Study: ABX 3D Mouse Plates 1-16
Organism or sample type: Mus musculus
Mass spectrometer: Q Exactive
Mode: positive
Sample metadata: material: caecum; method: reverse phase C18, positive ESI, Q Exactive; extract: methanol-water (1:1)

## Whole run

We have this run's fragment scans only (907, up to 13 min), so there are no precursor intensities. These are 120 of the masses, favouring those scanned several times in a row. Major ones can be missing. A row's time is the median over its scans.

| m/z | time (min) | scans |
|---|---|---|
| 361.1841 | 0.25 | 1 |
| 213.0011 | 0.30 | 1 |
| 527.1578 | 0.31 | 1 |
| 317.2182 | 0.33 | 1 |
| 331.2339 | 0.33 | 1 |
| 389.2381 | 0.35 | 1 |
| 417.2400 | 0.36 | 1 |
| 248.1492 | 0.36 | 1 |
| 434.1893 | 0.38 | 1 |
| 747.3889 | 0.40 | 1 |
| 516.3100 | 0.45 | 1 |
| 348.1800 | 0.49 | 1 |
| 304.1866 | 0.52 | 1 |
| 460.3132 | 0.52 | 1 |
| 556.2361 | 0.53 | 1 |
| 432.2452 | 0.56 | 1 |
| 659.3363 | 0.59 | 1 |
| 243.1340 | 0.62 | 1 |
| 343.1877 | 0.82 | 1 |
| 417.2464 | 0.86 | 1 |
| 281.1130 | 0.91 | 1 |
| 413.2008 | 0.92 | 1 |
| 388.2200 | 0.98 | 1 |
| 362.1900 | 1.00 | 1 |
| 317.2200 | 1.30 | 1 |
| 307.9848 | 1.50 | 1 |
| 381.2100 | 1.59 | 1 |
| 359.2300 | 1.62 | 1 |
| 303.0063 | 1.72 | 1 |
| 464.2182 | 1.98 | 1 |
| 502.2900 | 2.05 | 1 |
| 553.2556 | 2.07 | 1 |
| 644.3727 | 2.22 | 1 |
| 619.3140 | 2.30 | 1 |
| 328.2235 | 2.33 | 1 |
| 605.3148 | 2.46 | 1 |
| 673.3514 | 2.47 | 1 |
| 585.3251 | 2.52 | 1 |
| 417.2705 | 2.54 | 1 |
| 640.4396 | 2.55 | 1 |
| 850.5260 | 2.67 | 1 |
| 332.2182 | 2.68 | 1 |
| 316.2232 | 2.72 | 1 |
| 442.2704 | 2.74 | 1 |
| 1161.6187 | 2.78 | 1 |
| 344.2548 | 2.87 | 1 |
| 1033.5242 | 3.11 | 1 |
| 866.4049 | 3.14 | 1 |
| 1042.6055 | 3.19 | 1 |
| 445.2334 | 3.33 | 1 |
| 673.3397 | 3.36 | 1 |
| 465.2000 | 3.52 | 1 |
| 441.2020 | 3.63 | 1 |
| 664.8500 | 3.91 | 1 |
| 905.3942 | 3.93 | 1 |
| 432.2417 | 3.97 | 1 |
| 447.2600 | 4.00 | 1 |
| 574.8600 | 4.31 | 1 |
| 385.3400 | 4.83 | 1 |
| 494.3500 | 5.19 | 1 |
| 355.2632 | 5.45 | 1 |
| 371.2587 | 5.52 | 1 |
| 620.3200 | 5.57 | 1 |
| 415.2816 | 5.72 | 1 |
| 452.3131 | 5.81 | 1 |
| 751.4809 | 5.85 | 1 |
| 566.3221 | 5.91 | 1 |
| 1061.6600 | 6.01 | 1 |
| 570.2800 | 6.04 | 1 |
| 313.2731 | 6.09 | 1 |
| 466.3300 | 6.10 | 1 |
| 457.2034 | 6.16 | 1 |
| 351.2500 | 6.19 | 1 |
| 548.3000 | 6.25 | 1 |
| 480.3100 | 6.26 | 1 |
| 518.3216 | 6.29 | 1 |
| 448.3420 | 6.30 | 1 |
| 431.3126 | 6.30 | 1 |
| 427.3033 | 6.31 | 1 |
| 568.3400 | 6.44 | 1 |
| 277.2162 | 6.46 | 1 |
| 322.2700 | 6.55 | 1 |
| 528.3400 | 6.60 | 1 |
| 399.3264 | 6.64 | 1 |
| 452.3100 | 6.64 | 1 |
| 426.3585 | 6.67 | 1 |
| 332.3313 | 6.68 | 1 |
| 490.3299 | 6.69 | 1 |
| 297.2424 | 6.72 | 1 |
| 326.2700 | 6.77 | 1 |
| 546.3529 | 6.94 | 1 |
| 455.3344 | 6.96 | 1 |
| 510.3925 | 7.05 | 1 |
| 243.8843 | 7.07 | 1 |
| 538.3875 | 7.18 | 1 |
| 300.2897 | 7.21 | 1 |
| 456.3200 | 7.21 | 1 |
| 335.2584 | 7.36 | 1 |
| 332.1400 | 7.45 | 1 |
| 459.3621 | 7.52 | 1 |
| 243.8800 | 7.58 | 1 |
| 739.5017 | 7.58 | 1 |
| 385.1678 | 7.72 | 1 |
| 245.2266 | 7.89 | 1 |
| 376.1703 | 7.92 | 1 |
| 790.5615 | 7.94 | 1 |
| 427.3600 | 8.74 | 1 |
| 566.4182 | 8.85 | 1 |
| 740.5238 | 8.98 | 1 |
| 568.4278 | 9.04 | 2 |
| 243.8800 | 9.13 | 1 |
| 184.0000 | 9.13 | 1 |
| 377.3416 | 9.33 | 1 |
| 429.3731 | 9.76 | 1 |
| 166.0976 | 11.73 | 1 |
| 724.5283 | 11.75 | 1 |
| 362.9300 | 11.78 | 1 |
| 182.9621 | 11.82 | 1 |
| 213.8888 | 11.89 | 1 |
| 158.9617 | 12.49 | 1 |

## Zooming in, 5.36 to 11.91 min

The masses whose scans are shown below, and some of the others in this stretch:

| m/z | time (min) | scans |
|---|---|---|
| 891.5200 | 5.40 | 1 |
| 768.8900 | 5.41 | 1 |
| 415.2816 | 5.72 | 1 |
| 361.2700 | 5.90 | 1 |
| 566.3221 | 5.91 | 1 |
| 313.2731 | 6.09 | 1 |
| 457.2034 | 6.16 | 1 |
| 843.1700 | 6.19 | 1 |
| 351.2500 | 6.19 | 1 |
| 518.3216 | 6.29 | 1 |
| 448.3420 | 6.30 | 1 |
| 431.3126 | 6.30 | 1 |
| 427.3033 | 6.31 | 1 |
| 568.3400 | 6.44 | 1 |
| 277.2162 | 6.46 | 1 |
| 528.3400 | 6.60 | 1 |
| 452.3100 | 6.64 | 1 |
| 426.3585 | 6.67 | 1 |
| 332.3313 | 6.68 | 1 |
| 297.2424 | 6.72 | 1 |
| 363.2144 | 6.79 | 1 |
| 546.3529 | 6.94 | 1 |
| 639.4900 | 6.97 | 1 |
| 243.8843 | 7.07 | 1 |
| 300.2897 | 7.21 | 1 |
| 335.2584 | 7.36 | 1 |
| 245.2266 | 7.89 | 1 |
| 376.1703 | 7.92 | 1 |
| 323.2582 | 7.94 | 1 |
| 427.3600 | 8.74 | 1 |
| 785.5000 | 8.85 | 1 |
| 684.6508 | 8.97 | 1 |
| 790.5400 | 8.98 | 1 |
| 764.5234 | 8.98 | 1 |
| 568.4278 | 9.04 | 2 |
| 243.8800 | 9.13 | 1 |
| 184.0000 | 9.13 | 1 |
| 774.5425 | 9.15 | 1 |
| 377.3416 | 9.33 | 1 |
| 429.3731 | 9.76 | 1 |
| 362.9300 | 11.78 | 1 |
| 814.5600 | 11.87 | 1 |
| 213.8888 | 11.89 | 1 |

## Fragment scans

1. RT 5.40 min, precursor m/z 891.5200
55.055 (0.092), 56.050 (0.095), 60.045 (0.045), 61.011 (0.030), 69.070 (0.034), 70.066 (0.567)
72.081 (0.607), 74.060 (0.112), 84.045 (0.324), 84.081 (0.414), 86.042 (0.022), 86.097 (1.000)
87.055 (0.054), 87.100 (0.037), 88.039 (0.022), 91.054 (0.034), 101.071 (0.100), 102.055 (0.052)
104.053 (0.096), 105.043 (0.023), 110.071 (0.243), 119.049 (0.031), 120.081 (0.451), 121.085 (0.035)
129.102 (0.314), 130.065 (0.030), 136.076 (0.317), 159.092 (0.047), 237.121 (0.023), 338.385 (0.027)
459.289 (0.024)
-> By mass alone: 136.076 C8H10NO+, 129.102 C6H13N2O+, 120.081 C8H10N+, 110.071 C5H8N3+, 102.055 C4H8NO2+, 101.071 C4H9N2O+, 87.055 C3H7N2O+, 86.097 C5H12N+, 84.081 C5H10N+, 84.045 C4H6NO+, 74.060 C3H8NO+, 72.081 C4H10N+, 70.066 C4H8N+, 56.050 C3H6N+, 55.055 C4H7+. Often a marker: 136.076 (tyrosine immonium), 120.081 (phenylalanine immonium), 110.071 (histidine immonium); isomers are possible.

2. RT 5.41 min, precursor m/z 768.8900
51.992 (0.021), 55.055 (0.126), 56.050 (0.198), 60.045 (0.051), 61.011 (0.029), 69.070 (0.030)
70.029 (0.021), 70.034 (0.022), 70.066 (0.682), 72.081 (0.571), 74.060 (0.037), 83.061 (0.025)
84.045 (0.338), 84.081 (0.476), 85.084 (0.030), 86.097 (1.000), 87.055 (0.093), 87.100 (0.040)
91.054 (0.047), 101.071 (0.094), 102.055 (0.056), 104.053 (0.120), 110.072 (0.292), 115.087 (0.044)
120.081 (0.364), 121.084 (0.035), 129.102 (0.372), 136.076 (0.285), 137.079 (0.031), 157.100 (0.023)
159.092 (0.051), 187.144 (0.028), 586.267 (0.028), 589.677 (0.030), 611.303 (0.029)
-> By mass alone: 159.092 C10H11N2+, 136.076 C8H10NO+, 129.102 C6H13N2O+, 120.081 C8H10N+, 110.072 C5H8N3+, 102.055 C4H8NO2+, 101.071 C4H9N2O+, 87.055 C3H7N2O+, 86.097 C5H12N+, 84.081 C5H10N+, 84.045 C4H6NO+, 72.081 C4H10N+, 70.066 C4H8N+, 60.045 C2H6NO+, 56.050 C3H6N+, 55.055 C4H7+. Often a marker: 136.076 (tyrosine immonium), 120.081 (phenylalanine immonium), 110.072 (histidine immonium); isomers are possible.

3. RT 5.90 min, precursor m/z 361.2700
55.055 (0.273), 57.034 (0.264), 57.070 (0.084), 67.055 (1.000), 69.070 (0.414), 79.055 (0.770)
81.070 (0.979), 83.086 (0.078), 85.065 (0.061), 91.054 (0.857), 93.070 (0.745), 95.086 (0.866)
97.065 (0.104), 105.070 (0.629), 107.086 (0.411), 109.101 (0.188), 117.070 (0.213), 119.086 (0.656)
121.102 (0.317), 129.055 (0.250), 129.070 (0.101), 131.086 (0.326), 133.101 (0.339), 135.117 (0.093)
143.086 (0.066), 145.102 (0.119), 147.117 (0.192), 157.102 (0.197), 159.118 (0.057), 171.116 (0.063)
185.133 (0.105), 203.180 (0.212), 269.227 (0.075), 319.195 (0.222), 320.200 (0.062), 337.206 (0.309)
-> Precursor ion composition C21H38NaO3+; no structure assigned.
Fragment ions:
269.227: C20H29+
203.180: C15H23+
185.133: C14H17+
171.116: C13H15+
159.118: C12H15+
157.102: C12H13+
147.117: C11H15+
145.102: C11H13+
143.086: C11H11+
135.117: C10H15+
133.101: C10H13+
131.086: C10H11+
129.070: C10H9+
129.055: C6H9O3+
121.102: C9H13+
119.086: C9H11+
117.070: C9H9+
109.101: C8H13+
107.086: C8H11+
105.070: C8H9+
97.065: C6H9O+
95.086: C7H11+
93.070: C7H9+
91.054: C7H7+
85.065: C5H9O+
83.086: C6H11+
81.070: C6H9+
79.055: C6H7+
69.070: C5H9+
67.055: C5H7+
57.070: C4H9+
57.034: C3H5O+
55.055: C4H7+

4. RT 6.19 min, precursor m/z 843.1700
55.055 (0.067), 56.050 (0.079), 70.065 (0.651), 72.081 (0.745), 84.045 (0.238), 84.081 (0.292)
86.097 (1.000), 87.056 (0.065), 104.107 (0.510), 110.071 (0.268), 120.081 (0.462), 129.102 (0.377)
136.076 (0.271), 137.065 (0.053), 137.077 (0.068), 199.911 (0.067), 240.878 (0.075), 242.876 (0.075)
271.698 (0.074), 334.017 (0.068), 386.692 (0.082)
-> By mass alone: 136.076 C8H10NO+, 129.102 C6H13N2O+, 120.081 C8H10N+, 110.071 C5H8N3+, 104.107 C5H14NO+, 87.056 C3H7N2O+, 86.097 C5H12N+, 84.081 C5H10N+, 84.045 C4H6NO+, 72.081 C4H10N+, 70.065 C4H8N+, 56.050 C3H6N+, 55.055 C4H7+. Often a marker: 136.076 (tyrosine immonium), 120.081 (phenylalanine immonium), 110.071 (histidine immonium); isomers are possible.

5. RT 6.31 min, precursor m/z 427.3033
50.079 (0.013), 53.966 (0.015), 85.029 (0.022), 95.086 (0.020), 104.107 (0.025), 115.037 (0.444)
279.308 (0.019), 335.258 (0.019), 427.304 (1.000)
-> Likely formula C22H44O6 ([M+Na]+, ion C22H44NaO6+).
Fragment ions:
427.304: C22H44NaO6+ precursor
115.037: C3H8NaO3+
95.086: C7H11+
85.029: C4H5O2+

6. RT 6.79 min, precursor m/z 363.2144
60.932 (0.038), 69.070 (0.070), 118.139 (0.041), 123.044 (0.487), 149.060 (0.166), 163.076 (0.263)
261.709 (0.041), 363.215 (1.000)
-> The ion is C21H31O5+.
Fragment ions:
363.215: C21H31O5+ precursor
163.076: C10H11O2+
149.060: C9H9O2+
123.044: C7H7O2+
69.070: C5H9+

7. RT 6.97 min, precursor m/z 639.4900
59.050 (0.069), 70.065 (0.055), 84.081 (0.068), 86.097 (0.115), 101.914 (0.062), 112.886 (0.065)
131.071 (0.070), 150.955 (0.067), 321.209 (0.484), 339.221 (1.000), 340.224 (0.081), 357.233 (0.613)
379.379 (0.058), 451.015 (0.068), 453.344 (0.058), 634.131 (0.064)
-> By mass alone: 131.071 C6H11O3+, 86.097 C5H12N+, 84.081 C5H10N+, 70.065 C4H8N+, 59.050 C3H7O+.

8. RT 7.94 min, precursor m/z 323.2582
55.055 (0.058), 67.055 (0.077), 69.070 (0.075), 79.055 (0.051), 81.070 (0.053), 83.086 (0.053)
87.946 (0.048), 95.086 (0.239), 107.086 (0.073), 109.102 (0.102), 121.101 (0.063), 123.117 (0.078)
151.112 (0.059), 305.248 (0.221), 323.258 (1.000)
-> Level 3: related to FA 20:3, with +O (+15.9949 Da). Ion C20H35O3+, neutral C20H34O3. The link is tentative.
Fragment ions:
323.258: C20H35O3+ precursor
305.248: C20H33O2+ (loss of H2O)
151.112: C10H15O+
123.117: C9H15+
121.101: C9H13+
109.102: C8H13+
107.086: C8H11+
95.086: C7H11+
83.086: C6H11+
81.070: C6H9+
79.055: C6H7+
69.070: C5H9+
67.055: C5H7+
55.055: C4H7+

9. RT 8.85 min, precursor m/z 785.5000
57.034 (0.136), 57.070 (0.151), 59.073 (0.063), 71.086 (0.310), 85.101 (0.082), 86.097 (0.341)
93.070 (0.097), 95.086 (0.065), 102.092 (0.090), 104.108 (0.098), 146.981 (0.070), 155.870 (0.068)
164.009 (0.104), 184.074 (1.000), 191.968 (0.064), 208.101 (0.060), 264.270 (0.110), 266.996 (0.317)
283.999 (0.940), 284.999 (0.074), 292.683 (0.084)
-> By mass alone: 104.108 C5H14NO+, 102.092 C5H12NO+, 95.086 C7H11+, 93.070 C7H9+, 86.097 C5H12N+, 85.101 C6H13+, 71.086 C5H11+, 57.070 C4H9+, 57.034 C3H5O+.

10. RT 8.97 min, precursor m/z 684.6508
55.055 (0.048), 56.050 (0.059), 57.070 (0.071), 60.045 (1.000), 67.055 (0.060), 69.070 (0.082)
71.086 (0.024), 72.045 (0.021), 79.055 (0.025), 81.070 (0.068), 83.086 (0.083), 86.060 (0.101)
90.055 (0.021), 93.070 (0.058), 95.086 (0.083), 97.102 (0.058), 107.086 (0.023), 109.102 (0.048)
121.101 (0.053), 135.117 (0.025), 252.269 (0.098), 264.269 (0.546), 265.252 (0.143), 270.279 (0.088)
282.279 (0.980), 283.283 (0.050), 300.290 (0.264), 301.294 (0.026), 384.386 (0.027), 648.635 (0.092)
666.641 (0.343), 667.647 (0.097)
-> The ion is C42H86NO5+. Class: Sphingolipids.
Fragment ions:
666.641: C42H84NO4+ (loss of H2O)
300.290: C18H38NO2+
282.279: C18H36NO+
270.279: C17H36NO+
264.269: C18H34N+
252.269: C17H34N+
121.101: C9H13+
109.102: C8H13+
97.102: C7H13+
95.086: C7H11+
93.070: C7H9+
86.060: C4H8NO+
83.086: C6H11+
81.070: C6H9+
69.070: C5H9+
67.055: C5H7+
60.045: C2H6NO+
57.070: C4H9+
56.050: C3H6N+
55.055: C4H7+

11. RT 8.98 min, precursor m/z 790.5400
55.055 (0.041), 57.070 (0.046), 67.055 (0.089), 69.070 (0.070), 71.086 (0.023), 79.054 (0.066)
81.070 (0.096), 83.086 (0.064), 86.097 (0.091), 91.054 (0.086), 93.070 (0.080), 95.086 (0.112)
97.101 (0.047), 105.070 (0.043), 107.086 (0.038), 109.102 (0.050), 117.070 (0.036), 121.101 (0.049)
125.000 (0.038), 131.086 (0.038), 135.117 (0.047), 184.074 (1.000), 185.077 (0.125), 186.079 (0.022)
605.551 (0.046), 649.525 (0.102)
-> The ion is C45H77NO8P+. Class: Glycerophospholipids.
Fragment ions:
605.551: C39H73O4+
184.074: C5H15NO4P+
135.117: C10H15+
121.101: C9H13+
109.102: C8H13+
105.070: C8H9+
97.101: C7H13+
95.086: C7H11+
93.070: C7H9+
91.054: C7H7+
86.097: C5H12N+
83.086: C6H11+
81.070: C6H9+
79.054: C6H7+
69.070: C5H9+
67.055: C5H7+
57.070: C4H9+
55.055: C4H7+

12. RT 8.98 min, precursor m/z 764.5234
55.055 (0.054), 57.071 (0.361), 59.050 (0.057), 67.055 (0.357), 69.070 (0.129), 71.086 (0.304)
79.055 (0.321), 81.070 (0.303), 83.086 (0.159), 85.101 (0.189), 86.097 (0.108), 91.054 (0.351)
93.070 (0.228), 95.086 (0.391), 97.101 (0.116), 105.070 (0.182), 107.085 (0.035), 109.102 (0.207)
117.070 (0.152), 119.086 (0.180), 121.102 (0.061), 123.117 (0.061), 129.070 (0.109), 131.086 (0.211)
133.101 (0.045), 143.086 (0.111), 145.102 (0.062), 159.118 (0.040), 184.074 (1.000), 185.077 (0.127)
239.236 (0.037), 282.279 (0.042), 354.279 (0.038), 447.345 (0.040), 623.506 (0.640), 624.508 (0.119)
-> The ion is C43H75NO8P+.
Fragment ions:
623.506: C41H67O4+
282.279: C18H36NO+
184.074: C5H15NO4P+
159.118: C12H15+
145.102: C11H13+
143.086: C11H11+
133.101: C10H13+
131.086: C10H11+
129.070: C10H9+
123.117: C9H15+
121.102: C9H13+
119.086: C9H11+
117.070: C9H9+
109.102: C8H13+
105.070: C8H9+
97.101: C7H13+
95.086: C7H11+
93.070: C7H9+
91.054: C7H7+
86.097: C5H12N+
85.101: C6H13+
83.086: C6H11+
81.070: C6H9+
79.055: C6H7+
71.086: C5H11+
69.070: C5H9+
67.055: C5H7+
59.050: C3H7O+
57.071: C4H9+
55.055: C4H7+

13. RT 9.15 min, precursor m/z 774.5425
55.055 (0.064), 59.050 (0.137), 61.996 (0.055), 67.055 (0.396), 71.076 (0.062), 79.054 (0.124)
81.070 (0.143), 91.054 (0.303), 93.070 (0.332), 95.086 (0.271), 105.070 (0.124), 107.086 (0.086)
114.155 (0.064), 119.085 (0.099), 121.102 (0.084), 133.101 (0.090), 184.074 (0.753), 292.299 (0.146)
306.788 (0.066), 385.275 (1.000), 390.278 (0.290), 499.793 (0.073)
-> The ion is C45H77NO7P+.
Fragment ions:
390.278: C20H41NO4P+
385.275: C25H37O3+
184.074: C5H15NO4P+
133.101: C10H13+
121.102: C9H13+
119.085: C9H11+
107.086: C8H11+
105.070: C8H9+
95.086: C7H11+
93.070: C7H9+
91.054: C7H7+
81.070: C6H9+
79.054: C6H7+
67.055: C5H7+
59.050: C3H7O+
55.055: C4H7+

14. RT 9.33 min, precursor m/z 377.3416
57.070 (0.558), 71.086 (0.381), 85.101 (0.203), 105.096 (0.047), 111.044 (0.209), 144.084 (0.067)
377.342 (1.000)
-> The ion is C25H45O2+.
Fragment ions:
377.342: C25H45O2+ precursor
111.044: C6H7O2+
85.101: C6H13+
71.086: C5H11+
57.070: C4H9+

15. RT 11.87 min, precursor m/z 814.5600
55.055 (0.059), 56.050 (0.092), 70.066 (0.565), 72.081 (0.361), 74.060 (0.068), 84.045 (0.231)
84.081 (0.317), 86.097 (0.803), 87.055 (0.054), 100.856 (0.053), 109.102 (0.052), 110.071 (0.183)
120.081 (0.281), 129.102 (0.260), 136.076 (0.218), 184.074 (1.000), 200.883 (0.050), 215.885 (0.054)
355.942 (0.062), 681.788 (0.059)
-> By mass alone: 136.076 C8H10NO+, 129.102 C6H13N2O+, 120.081 C8H10N+, 110.071 C5H8N3+, 109.102 C8H13+, 87.055 C3H7N2O+, 86.097 C5H12N+, 84.081 C5H10N+, 84.045 C4H6NO+, 74.060 C3H8NO+, 72.081 C4H10N+, 70.066 C4H8N+, 56.050 C3H6N+, 55.055 C4H7+. Often a marker: 136.076 (tyrosine immonium), 120.081 (phenylalanine immonium), 110.071 (histidine immonium); isomers are possible.

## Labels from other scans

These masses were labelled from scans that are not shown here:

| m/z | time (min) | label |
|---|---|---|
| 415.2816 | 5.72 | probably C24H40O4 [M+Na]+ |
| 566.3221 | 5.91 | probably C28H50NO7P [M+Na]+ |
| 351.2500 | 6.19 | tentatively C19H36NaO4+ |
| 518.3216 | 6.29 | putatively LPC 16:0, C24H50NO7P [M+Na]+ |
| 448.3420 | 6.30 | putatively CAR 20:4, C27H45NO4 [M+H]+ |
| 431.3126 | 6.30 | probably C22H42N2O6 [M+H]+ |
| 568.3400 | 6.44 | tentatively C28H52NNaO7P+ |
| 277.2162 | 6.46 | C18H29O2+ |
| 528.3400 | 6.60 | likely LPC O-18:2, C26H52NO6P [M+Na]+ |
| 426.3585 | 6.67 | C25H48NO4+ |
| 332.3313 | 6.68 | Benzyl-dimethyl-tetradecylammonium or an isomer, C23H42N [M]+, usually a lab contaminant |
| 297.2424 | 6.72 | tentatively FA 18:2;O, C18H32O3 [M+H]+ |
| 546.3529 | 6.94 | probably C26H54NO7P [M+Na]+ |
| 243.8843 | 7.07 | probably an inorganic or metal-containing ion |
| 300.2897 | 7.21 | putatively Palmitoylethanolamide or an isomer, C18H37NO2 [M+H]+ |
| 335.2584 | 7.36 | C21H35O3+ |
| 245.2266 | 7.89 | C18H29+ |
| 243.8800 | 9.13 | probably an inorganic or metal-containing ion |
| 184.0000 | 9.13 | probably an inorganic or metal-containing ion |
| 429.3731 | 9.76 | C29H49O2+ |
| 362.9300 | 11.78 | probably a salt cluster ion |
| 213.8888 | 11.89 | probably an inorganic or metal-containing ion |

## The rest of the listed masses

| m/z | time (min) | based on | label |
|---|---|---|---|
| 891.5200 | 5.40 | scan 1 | no label |
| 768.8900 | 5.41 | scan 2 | no label |
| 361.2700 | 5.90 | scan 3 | C21H38NaO3+ |
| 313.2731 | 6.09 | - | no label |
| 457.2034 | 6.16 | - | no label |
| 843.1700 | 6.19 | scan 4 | no label |
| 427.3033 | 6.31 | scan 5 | probably C22H44O6 [M+Na]+ |
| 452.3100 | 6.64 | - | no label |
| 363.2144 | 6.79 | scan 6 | C21H31O5+ |
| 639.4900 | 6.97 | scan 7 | no label |
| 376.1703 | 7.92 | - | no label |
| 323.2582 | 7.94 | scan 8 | C20H35O3+ |
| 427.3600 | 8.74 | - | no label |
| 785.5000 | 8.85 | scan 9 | no label |
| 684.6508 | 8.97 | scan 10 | C42H86NO5+ |
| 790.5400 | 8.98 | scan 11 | C45H77NO8P+ |
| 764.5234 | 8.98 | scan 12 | C43H75NO8P+ |
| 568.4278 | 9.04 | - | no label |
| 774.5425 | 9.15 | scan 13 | C45H77NO7P+ |
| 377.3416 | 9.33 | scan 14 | C25H45O2+ |
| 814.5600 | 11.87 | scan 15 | no label |